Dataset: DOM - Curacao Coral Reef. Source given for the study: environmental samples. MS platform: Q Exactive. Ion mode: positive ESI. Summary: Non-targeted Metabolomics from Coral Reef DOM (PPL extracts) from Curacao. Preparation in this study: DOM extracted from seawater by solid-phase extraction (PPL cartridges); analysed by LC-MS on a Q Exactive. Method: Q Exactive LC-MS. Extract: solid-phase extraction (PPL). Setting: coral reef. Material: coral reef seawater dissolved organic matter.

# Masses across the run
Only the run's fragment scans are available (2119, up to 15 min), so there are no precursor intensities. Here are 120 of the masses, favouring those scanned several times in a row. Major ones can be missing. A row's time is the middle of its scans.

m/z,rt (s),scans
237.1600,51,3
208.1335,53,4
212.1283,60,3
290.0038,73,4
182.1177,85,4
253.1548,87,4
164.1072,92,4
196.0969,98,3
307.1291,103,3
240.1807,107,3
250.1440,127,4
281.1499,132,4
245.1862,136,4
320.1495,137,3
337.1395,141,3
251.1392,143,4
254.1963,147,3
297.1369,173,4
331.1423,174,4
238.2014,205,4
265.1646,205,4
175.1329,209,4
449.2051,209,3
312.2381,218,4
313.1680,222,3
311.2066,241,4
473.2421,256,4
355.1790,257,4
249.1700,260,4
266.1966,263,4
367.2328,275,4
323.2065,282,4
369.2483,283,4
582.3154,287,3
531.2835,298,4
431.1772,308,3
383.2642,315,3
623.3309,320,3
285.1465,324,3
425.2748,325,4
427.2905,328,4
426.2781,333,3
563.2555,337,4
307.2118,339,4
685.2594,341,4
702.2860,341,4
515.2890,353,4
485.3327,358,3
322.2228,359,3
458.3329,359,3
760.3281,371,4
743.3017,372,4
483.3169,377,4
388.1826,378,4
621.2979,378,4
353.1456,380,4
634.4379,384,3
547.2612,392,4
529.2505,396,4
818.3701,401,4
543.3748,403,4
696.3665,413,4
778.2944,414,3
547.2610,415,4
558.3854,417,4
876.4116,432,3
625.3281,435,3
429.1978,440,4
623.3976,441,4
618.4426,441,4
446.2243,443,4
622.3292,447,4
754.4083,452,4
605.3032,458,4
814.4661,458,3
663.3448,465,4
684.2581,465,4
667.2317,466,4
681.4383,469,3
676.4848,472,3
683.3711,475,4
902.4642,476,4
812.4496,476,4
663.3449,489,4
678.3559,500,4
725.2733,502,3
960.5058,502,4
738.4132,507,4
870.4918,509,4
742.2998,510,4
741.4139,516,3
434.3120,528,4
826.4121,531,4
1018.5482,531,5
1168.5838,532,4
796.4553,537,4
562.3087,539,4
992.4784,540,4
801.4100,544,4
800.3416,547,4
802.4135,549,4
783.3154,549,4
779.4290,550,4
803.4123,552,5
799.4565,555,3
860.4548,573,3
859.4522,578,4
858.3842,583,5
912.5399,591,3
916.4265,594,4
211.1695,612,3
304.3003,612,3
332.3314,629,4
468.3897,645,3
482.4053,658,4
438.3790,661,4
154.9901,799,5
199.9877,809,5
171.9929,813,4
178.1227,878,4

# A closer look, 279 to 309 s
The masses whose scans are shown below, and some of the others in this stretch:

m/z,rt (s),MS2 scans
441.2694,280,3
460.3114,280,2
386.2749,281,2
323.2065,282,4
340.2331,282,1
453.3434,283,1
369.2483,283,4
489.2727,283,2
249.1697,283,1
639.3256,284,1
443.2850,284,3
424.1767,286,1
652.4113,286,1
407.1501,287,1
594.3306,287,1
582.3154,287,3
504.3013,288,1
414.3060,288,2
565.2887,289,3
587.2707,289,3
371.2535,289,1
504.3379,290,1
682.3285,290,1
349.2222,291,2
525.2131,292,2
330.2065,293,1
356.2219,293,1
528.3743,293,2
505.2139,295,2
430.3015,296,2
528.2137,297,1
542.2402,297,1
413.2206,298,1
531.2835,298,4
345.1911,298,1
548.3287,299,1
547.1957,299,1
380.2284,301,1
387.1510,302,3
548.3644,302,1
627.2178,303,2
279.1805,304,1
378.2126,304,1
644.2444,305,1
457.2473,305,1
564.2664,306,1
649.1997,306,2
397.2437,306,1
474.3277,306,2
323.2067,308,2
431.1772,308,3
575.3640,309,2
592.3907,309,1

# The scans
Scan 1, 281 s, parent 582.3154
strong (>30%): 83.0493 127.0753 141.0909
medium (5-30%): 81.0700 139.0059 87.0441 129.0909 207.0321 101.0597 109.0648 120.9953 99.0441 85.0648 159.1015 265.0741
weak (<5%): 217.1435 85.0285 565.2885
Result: Ion formula probably C23H52NO13S+.
Peaks: m/z 565.2885 C23H49O13S+ loss of NH3; m/z 265.0741 C10H17O6S+; m/z 217.1435 C11H21O4+; m/z 207.0321 C7H11O5S+; m/z 159.1015 C8H15O3+; m/z 141.0909 C8H13O2+; m/z 139.0059 C3H7O4S+; m/z 129.0909 C7H13O2+; m/z 127.0753 C7H11O2+; m/z 120.9953 C3H5O3S+; m/z 109.0648 C7H9O+; m/z 101.0597 C5H9O2+; m/z 99.0441 C5H7O2+; m/z 87.0441 C4H7O2+; m/z 85.0648 C5H9O+; m/z 85.0285 C4H5O2+; m/z 83.0493 C5H7O+; m/z 81.0700 C6H9+

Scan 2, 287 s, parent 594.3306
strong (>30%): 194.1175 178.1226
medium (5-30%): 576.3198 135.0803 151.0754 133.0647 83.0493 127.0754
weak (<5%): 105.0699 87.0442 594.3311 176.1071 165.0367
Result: Formula only (level 4): ion C28H52NO10S+; adduct uncertain.
Peaks: m/z 594.3311 C28H52NO10S+ (precursor); m/z 576.3198 C28H50NO9S+ loss of H2O; m/z 194.1175 C11H16NO2+; m/z 178.1226 C11H16NO+; m/z 151.0754 C9H11O2+; m/z 135.0803 C9H11O+; m/z 133.0647 C9H9O+; m/z 127.0754 C7H11O2+; m/z 105.0699 C8H9+; m/z 83.0493 C5H7O+

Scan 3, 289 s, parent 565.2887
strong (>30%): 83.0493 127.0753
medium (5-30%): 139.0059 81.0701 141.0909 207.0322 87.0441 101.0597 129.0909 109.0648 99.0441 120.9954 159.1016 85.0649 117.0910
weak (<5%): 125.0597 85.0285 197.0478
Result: Low-mass fragments fit 159.1016 C8H15O3+, 141.0909 C8H13O2+, 129.0909 C7H13O2+, 127.0753 C7H11O2+, 117.0910 C6H13O2+, 109.0648 C7H9O+, 101.0597 C5H9O2+, 99.0441 C5H7O2+, 87.0441 C4H7O2+, 85.0649 C5H9O+, 83.0493 C5H7O+, 81.0701 C6H9+.

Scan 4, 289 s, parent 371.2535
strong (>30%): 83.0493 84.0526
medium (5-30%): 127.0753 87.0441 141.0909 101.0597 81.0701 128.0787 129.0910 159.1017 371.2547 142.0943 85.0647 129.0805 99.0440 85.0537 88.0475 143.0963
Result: Low-mass fragments fit 159.1017 C8H15O3+, 141.0909 C8H13O2+, 129.0910 C7H13O2+, 127.0753 C7H11O2+, 101.0597 C5H9O2+, 99.0440 C5H7O2+, 87.0441 C4H7O2+, 85.0647 C5H9O+, 83.0493 C5H7O+, 81.0701 C6H9+.

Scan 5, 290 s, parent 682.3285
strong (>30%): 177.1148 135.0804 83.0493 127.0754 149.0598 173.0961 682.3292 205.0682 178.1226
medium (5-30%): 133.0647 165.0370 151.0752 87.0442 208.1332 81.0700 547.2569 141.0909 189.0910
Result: Low-mass fragments fit 141.0909 C8H13O2+, 135.0804 C9H11O+, 127.0754 C7H11O2+, 87.0442 C4H7O2+, 83.0493 C5H7O+, 81.0700 C6H9+.

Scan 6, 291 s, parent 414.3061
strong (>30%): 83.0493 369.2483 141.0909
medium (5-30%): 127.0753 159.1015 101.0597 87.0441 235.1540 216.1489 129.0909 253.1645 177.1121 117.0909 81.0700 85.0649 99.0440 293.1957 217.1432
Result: Ion formula probably C19H44NO8+.
Peaks: m/z 369.2483 C17H37O8+ loss of C2H7N; m/z 253.1645 C11H25O6+ loss of C8H19NO2; m/z 217.1432 C11H21O4+; m/z 177.1121 C8H17O4+; m/z 159.1015 C8H15O3+; m/z 141.0909 C8H13O2+; m/z 129.0909 C7H13O2+; m/z 127.0753 C7H11O2+; m/z 117.0909 C6H13O2+; m/z 101.0597 C5H9O2+; m/z 99.0440 C5H7O2+; m/z 87.0441 C4H7O2+; m/z 85.0649 C5H9O+; m/z 83.0493 C5H7O+; m/z 81.0700 C6H9+

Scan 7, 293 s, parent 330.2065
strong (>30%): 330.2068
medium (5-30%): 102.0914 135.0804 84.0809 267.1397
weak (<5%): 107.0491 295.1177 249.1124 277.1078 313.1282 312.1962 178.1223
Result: [M+H]+ of C20H27NO3; a weak lead is CN(C)CC(O)COc1ccc(C(C)(C)c2ccc(O)cc2)cc1 or something close to it.
Candidates for C20H27NO3 [M+H]+, with the chance of each: CN(C)CC(O)COc1ccc(C(C)(C)c2ccc(O)cc2)cc1: 19%; CCNCC(O)COc1ccc(C(C)(C)c2ccc(O)cc2)cc1 (in silico): 7%; something else: 74%
Peaks: m/z 330.2068 C20H28NO3+ (precursor); m/z 135.0804 C9H11O+ loss of C11H17NO2; m/z 107.0491 C7H7O+; m/z 102.0914 C5H12NO+; m/z 84.0809 C5H10N+

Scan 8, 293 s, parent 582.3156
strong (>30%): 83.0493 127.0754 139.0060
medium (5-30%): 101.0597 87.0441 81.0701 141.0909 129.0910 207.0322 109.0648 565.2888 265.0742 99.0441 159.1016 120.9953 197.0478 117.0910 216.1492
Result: Ion formula probably C23H52NO13S+.
Peaks: m/z 565.2888 C23H49O13S+ loss of NH3; m/z 265.0742 C10H17O6S+; m/z 207.0322 C7H11O5S+; m/z 197.0478 C6H13O5S+; m/z 159.1016 C8H15O3+; m/z 141.0909 C8H13O2+; m/z 139.0060 C3H7O4S+; m/z 129.0910 C7H13O2+; m/z 127.0754 C7H11O2+; m/z 120.9953 C3H5O3S+; m/z 117.0910 C6H13O2+; m/z 109.0648 C7H9O+; m/z 101.0597 C5H9O2+; m/z 99.0441 C5H7O2+; m/z 87.0441 C4H7O2+; m/z 83.0493 C5H7O+; m/z 81.0701 C6H9+

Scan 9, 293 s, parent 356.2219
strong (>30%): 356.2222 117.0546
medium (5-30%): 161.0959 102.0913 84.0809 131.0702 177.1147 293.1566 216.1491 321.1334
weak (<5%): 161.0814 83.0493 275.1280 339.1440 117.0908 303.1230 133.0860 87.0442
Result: Ion formula probably C22H30NO3+.
Peaks: m/z 356.2222 C22H30NO3+ (precursor); m/z 161.0959 C11H13O+ loss of C11H17NO2; m/z 131.0702 C6H11O3+; m/z 117.0908 C6H13O2+; m/z 117.0546 C5H9O3+; m/z 102.0913 C5H12NO+; m/z 87.0442 C4H7O2+; m/z 84.0809 C5H10N+; m/z 83.0493 C5H7O+

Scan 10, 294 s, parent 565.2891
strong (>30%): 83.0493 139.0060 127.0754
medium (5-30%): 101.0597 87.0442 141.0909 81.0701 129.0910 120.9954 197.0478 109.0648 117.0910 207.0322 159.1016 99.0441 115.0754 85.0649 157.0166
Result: Low-mass fragments fit 159.1016 C8H15O3+, 141.0909 C8H13O2+, 129.0910 C7H13O2+, 127.0754 C7H11O2+, 117.0910 C6H13O2+, 115.0754 C6H11O2+, 109.0648 C7H9O+, 101.0597 C5H9O2+, 99.0441 C5H7O2+, 87.0442 C4H7O2+, 85.0649 C5H9O+, 83.0493 C5H7O+, 81.0701 C6H9+.

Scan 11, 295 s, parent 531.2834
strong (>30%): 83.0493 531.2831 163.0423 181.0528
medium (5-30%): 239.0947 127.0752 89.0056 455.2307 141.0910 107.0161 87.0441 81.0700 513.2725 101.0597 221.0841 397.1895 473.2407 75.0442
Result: Neutral losses: H2O to 513.2725. Ranked ion formulas (unconfirmed): C23H47O11S+, score 0.54; C25H44N2O8P+, score 0.46. If right, neutral C23H46O11S, [M+H]+. Under C23H47O11S+: fragments: 513.2725 C23H45O10S+, 473.2407 C20H41O10S+, 455.2307 C20H39O9S+, 397.1895 C17H33O8S+, 239.0947 C9H19O5S+, 221.0841 C9H17O4S+, 181.0528 C6H13O4S+, 163.0423 C6H11O3S+, 141.0910 C8H13O2+, 127.0752 C7H11O2+, 107.0161 C3H7O2S+, 101.0597 C5H9O2+, 89.0056 C3H5OS+, 87.0441 C4H7O2+, 83.0493 C5H7O+, 81.0700 C6H9+, 75.0442 C3H7O2+.

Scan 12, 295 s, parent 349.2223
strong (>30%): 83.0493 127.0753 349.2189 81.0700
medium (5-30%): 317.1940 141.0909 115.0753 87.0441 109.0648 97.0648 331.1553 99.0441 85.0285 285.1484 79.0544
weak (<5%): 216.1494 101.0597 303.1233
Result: Low-mass fragments fit 141.0909 C8H13O2+, 127.0753 C7H11O2+, 115.0753 C6H11O2+, 109.0648 C7H9O+, 99.0441 C5H7O2+, 97.0648 C6H9O+, 87.0441 C4H7O2+, 85.0285 C4H5O2+, 83.0493 C5H7O+, 81.0700 C6H9+, 79.0544 C6H7+. Ranked ion formulas (unconfirmed): C17H33O7+, score 0.48.

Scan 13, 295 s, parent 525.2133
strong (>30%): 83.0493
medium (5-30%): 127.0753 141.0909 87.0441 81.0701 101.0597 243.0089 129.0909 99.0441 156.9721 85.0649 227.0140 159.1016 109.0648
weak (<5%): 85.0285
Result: Low-mass fragments fit 159.1016 C8H15O3+, 141.0909 C8H13O2+, 129.0909 C7H13O2+, 127.0753 C7H11O2+, 109.0648 C7H9O+, 101.0597 C5H9O2+, 99.0441 C5H7O2+, 87.0441 C4H7O2+, 85.0649 C5H9O+, 83.0493 C5H7O+, 81.0701 C6H9+.

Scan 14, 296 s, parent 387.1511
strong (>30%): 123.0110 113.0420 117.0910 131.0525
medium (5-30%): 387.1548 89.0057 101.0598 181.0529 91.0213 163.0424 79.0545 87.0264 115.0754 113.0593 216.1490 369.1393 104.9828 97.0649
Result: Neutral losses: H2O to 369.1393. Low-mass fragments fit 117.0910 C6H13O2+, 115.0754 C6H11O2+, 113.0593 C6H9O2+, 101.0598 C5H9O2+, 97.0649 C6H9O+, 79.0545 C6H7+. Ranked ion formulas (unconfirmed): C15H31O7S2+, score 0.16.

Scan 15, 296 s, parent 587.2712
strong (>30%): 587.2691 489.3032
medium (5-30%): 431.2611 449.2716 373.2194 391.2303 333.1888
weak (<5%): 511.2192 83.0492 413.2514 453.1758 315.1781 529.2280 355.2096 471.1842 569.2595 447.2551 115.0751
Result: Low-mass fragments fit 115.0751 C6H11O2+, 83.0492 C5H7O+.

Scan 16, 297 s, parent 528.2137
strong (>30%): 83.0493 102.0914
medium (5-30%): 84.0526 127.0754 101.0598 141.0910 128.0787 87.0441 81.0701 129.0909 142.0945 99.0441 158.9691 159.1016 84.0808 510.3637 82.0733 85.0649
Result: Low-mass fragments fit 159.1016 C8H15O3+, 141.0910 C8H13O2+, 129.0909 C7H13O2+, 127.0754 C7H11O2+, 102.0914 C5H12NO+, 101.0598 C5H9O2+, 99.0441 C5H7O2+, 87.0441 C4H7O2+, 85.0649 C5H9O+, 84.0808 C5H10N+, 83.0493 C5H7O+, 81.0701 C6H9+.

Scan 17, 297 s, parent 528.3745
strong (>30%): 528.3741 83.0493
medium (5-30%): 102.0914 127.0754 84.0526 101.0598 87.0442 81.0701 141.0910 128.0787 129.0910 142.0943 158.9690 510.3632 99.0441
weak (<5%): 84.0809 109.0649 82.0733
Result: Ion formula probably C25H54NO10+. This spectrum alone may not be enough to confirm it.
Peaks: m/z 528.3741 C25H54NO10+ (precursor); m/z 510.3632 C25H52NO9+ loss of H2O; m/z 141.0910 C8H13O2+; m/z 129.0910 C7H13O2+; m/z 127.0754 C7H11O2+; m/z 109.0649 C7H9O+; m/z 101.0598 C5H9O2+; m/z 99.0441 C5H7O2+; m/z 87.0442 C4H7O2+; m/z 83.0493 C5H7O+; m/z 81.0701 C6H9+

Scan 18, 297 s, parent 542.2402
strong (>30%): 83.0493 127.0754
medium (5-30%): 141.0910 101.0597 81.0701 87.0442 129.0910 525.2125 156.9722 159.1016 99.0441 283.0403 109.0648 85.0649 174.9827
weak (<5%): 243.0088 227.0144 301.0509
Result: Neutral losses: NH3 to 525.2125. Low-mass fragments fit 159.1016 C8H15O3+, 141.0910 C8H13O2+, 129.0910 C7H13O2+, 127.0754 C7H11O2+, 109.0648 C7H9O+, 101.0597 C5H9O2+, 99.0441 C5H7O2+, 87.0442 C4H7O2+, 85.0649 C5H9O+, 83.0493 C5H7O+, 81.0701 C6H9+. Ranked ion formulas (unconfirmed): C24H41NNaO9S+, score 0.22.

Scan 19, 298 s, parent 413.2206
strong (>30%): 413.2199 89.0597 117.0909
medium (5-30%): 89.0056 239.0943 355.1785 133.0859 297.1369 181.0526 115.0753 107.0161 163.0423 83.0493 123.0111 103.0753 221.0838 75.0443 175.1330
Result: Ion formula probably C18H37O8S+.
Candidates for C18H36O8S [M+H]+, with the chance of each: CCCCCCCCCOCC1CCOC(C)(COCCOS(=O)(=O)O)O1: 19%; CCCCCCCCCOCC1COC(C)(COCCOS(=O)(=O)O)OC1: 9%; CCCCCCCCCC1(C)OCC(COCCOCCOS(=O)(=O)O)O1: 6%; something else: 66%
Peaks: m/z 413.2199 C18H37O8S+ (precursor); m/z 355.1785 C15H31O7S+ loss of C3H6O; m/z 297.1369 C12H25O6S+ loss of C6H12O2; m/z 239.0943 C9H19O5S+ loss of C9H18O3; m/z 221.0838 C9H17O4S+ loss of C9H20O4; m/z 181.0526 C6H13O4S+; m/z 175.1330 C9H19O3+; m/z 163.0423 C6H11O3S+; m/z 133.0859 C6H13O3+; m/z 123.0111 C3H7O3S+; m/z 117.0909 C6H13O2+; m/z 115.0753 C6H11O2+; m/z 107.0161 C3H7O2S+; m/z 103.0753 C5H11O2+; m/z 89.0597 C4H9O2+; m/z 89.0056 C3H5OS+; m/z 83.0493 C5H7O+; m/z 75.0443 C3H7O2+

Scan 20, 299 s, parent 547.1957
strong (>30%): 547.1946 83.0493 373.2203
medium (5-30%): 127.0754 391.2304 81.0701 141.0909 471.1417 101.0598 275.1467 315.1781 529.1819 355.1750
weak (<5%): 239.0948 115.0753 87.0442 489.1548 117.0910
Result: Low-mass fragments fit 141.0909 C8H13O2+, 127.0754 C7H11O2+, 117.0910 C6H13O2+, 115.0753 C6H11O2+, 101.0598 C5H9O2+, 87.0442 C4H7O2+, 83.0493 C5H7O+, 81.0701 C6H9+.

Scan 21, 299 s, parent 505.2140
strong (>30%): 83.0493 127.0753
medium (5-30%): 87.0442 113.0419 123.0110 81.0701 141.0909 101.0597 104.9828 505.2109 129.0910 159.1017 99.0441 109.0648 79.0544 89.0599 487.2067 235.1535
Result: Ranked ion formulas (unconfirmed): C20H41O10S2+, score 0.73; C29H30FN2O5+, score 0.23. If right, neutral C20H40O10S2, [M+H]+. Under C20H41O10S2+: fragment formulas: 235.1535 C11H23O5+, 159.1017 C8H15O3+, 141.0909 C8H13O2+, 129.0910 C7H13O2+, 127.0753 C7H11O2+, 123.0110 C3H7O3S+, 113.0419 C6H9S+, 109.0648 C7H9O+, 101.0597 C5H9O2+, 99.0441 C5H7O2+, 89.0599 C4H9O2+, 87.0442 C4H7O2+, 83.0493 C5H7O+, 81.0701 C6H9+, 79.0544 C6H7+.

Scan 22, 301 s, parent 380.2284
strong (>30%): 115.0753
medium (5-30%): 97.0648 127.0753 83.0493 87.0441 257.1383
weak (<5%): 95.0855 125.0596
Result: Likely formula C17H30O8 ([M+NH4]+, ion C17H34NO8+).
Peaks: m/z 127.0753 C7H11O2+; m/z 115.0753 C6H11O2+; m/z 97.0648 C6H9O+; m/z 87.0441 C4H7O2+; m/z 83.0493 C5H7O+

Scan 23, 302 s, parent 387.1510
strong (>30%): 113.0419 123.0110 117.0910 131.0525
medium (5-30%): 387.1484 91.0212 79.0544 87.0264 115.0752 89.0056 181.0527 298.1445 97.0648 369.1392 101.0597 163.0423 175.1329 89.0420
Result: Neutral losses: H2O to 369.1392. Low-mass fragments fit 117.0910 C6H13O2+, 115.0752 C6H11O2+, 101.0597 C5H9O2+, 97.0648 C6H9O+, 79.0544 C6H7+. Ranked ion formulas (unconfirmed): C18H28ClN2O3S+, score 0.17.

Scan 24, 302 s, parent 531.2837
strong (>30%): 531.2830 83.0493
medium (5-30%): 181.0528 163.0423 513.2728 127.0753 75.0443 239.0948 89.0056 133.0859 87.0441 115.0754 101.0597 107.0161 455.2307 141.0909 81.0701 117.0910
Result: Neutral losses: H2O to 513.2728. Ranked ion formulas (unconfirmed): C23H47O11S+, score 0.54; C25H44N2O8P+, score 0.46. If right, neutral C23H46O11S, [M+H]+. Under C23H47O11S+: fragments: 513.2728 C23H45O10S+, 455.2307 C20H39O9S+, 239.0948 C9H19O5S+, 181.0528 C6H13O4S+, 163.0423 C6H11O3S+, 141.0909 C8H13O2+, 133.0859 C6H13O3+, 127.0753 C7H11O2+, 117.0910 C6H13O2+, 115.0754 C6H11O2+, 107.0161 C3H7O2S+, 101.0597 C5H9O2+, 89.0056 C3H5OS+, 87.0441 C4H7O2+, 83.0493 C5H7O+, 81.0701 C6H9+, 75.0443 C3H7O2+.

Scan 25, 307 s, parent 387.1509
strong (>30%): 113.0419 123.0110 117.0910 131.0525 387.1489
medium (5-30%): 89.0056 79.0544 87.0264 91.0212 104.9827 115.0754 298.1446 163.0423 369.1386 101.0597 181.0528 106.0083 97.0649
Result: Low-mass fragments fit 117.0910 C6H13O2+, 115.0754 C6H11O2+, 101.0597 C5H9O2+, 97.0649 C6H9O+, 79.0544 C6H7+. Ranked ion formulas (unconfirmed): C15H31O7S2+, score 0.17.

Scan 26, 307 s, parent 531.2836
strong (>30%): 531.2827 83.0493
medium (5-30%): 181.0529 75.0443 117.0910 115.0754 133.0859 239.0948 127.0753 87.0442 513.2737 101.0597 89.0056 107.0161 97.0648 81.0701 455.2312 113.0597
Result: Neutral losses: H2O to 513.2737. Ranked ion formulas (unconfirmed): C23H47O11S+, score 0.54; C25H44N2O8P+, score 0.46. If right, neutral C23H46O11S, [M+H]+. Under C23H47O11S+: peaks explained: 513.2737 C23H45O10S+, 455.2312 C20H39O9S+, 239.0948 C9H19O5S+, 181.0529 C6H13O4S+, 133.0859 C6H13O3+, 127.0753 C7H11O2+, 117.0910 C6H13O2+, 115.0754 C6H11O2+, 113.0597 C6H9O2+, 107.0161 C3H7O2S+, 101.0597 C5H9O2+, 97.0648 C6H9O+, 89.0056 C3H5OS+, 87.0442 C4H7O2+, 83.0493 C5H7O+, 81.0701 C6H9+, 75.0443 C3H7O2+.

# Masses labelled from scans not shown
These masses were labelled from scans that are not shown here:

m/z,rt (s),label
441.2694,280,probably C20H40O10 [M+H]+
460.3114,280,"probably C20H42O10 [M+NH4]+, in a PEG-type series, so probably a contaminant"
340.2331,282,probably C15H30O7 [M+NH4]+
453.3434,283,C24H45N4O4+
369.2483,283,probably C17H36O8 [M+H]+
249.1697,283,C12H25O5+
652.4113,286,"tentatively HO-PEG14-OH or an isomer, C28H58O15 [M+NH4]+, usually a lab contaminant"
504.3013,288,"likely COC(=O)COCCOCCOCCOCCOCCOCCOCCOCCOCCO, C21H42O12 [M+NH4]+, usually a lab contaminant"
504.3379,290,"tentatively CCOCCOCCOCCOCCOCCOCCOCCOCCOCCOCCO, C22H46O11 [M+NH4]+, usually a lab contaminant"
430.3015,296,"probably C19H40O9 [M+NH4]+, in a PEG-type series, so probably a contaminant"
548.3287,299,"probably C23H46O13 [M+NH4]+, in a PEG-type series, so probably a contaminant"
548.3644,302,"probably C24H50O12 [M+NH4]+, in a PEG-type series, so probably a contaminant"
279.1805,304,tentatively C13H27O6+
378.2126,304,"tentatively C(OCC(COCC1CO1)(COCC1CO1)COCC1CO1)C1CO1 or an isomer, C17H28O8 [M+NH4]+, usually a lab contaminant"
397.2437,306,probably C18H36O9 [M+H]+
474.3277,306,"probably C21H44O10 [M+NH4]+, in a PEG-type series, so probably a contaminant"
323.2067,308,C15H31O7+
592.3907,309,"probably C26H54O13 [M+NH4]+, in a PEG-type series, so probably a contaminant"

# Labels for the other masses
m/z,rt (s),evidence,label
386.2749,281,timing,probably [M+NH4]+ of the molecule that gives 369.2483 (C17H36O8)
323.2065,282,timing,probably [M+H]+ of the molecule that gives 340.2331 (C15H30O7)
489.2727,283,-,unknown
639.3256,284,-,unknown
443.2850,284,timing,"probably [M+H]+ of the molecule that gives 460.3114 (C20H42O10), in a PEG-type series, so probably a contaminant"
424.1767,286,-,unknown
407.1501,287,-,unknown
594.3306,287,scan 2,C28H52NO10S+
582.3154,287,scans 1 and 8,tentatively C23H52NO13S+
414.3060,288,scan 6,tentatively C19H44NO8+
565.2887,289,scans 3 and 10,unknown
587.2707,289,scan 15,unknown
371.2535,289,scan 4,unknown
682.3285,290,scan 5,unknown
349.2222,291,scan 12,unknown
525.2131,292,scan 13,unknown
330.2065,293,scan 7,"tentatively CN(C)CC(O)COc1ccc(C(C)(C)c2ccc(O)cc2)cc1 or an isomer, C20H27NO3 [M+H]+, usually a lab contaminant"
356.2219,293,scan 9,tentatively C22H30NO3+
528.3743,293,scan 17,tentatively C25H54NO10+
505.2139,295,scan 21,unknown
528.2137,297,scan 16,unknown
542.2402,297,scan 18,unknown
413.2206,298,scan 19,tentatively C18H37O8S+
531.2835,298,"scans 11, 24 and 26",unknown
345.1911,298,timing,probably [M+H-H2O]+ of the molecule that gives 380.2284 (C17H30O8)
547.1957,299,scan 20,unknown
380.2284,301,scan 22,probably C17H30O8 [M+NH4]+
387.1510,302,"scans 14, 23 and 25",unknown
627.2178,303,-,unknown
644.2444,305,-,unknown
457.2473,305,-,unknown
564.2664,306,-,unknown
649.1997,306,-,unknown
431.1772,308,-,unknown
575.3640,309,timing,"probably [M+H]+ of the molecule that gives 592.3907 (C26H54O13), in a PEG-type series, so probably a contaminant"

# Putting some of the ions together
- At 280 s, 2 masses probably come from one molecule, C20H42O10, in a PEG-type series, so probably a contaminant: 460.3114 [M+NH4]+ and 443.2850 [M+H]+.
- At 282 s, 2 masses probably come from one molecule, C15H30O7: 340.2331 [M+NH4]+ and 323.2065 [M+H]+.
- At 283 s, 2 masses probably come from one molecule, C17H36O8: 369.2483 [M+H]+ and 386.2749 [M+NH4]+.
- At 301 s, 2 masses probably come from one molecule, C17H30O8: 380.2284 [M+NH4]+ and 345.1911 [M+H-H2O]+.
- At 309 s, 2 masses probably come from one molecule, C26H54O13, in a PEG-type series, so probably a contaminant: 592.3907 [M+NH4]+ and 575.3640 [M+H]+.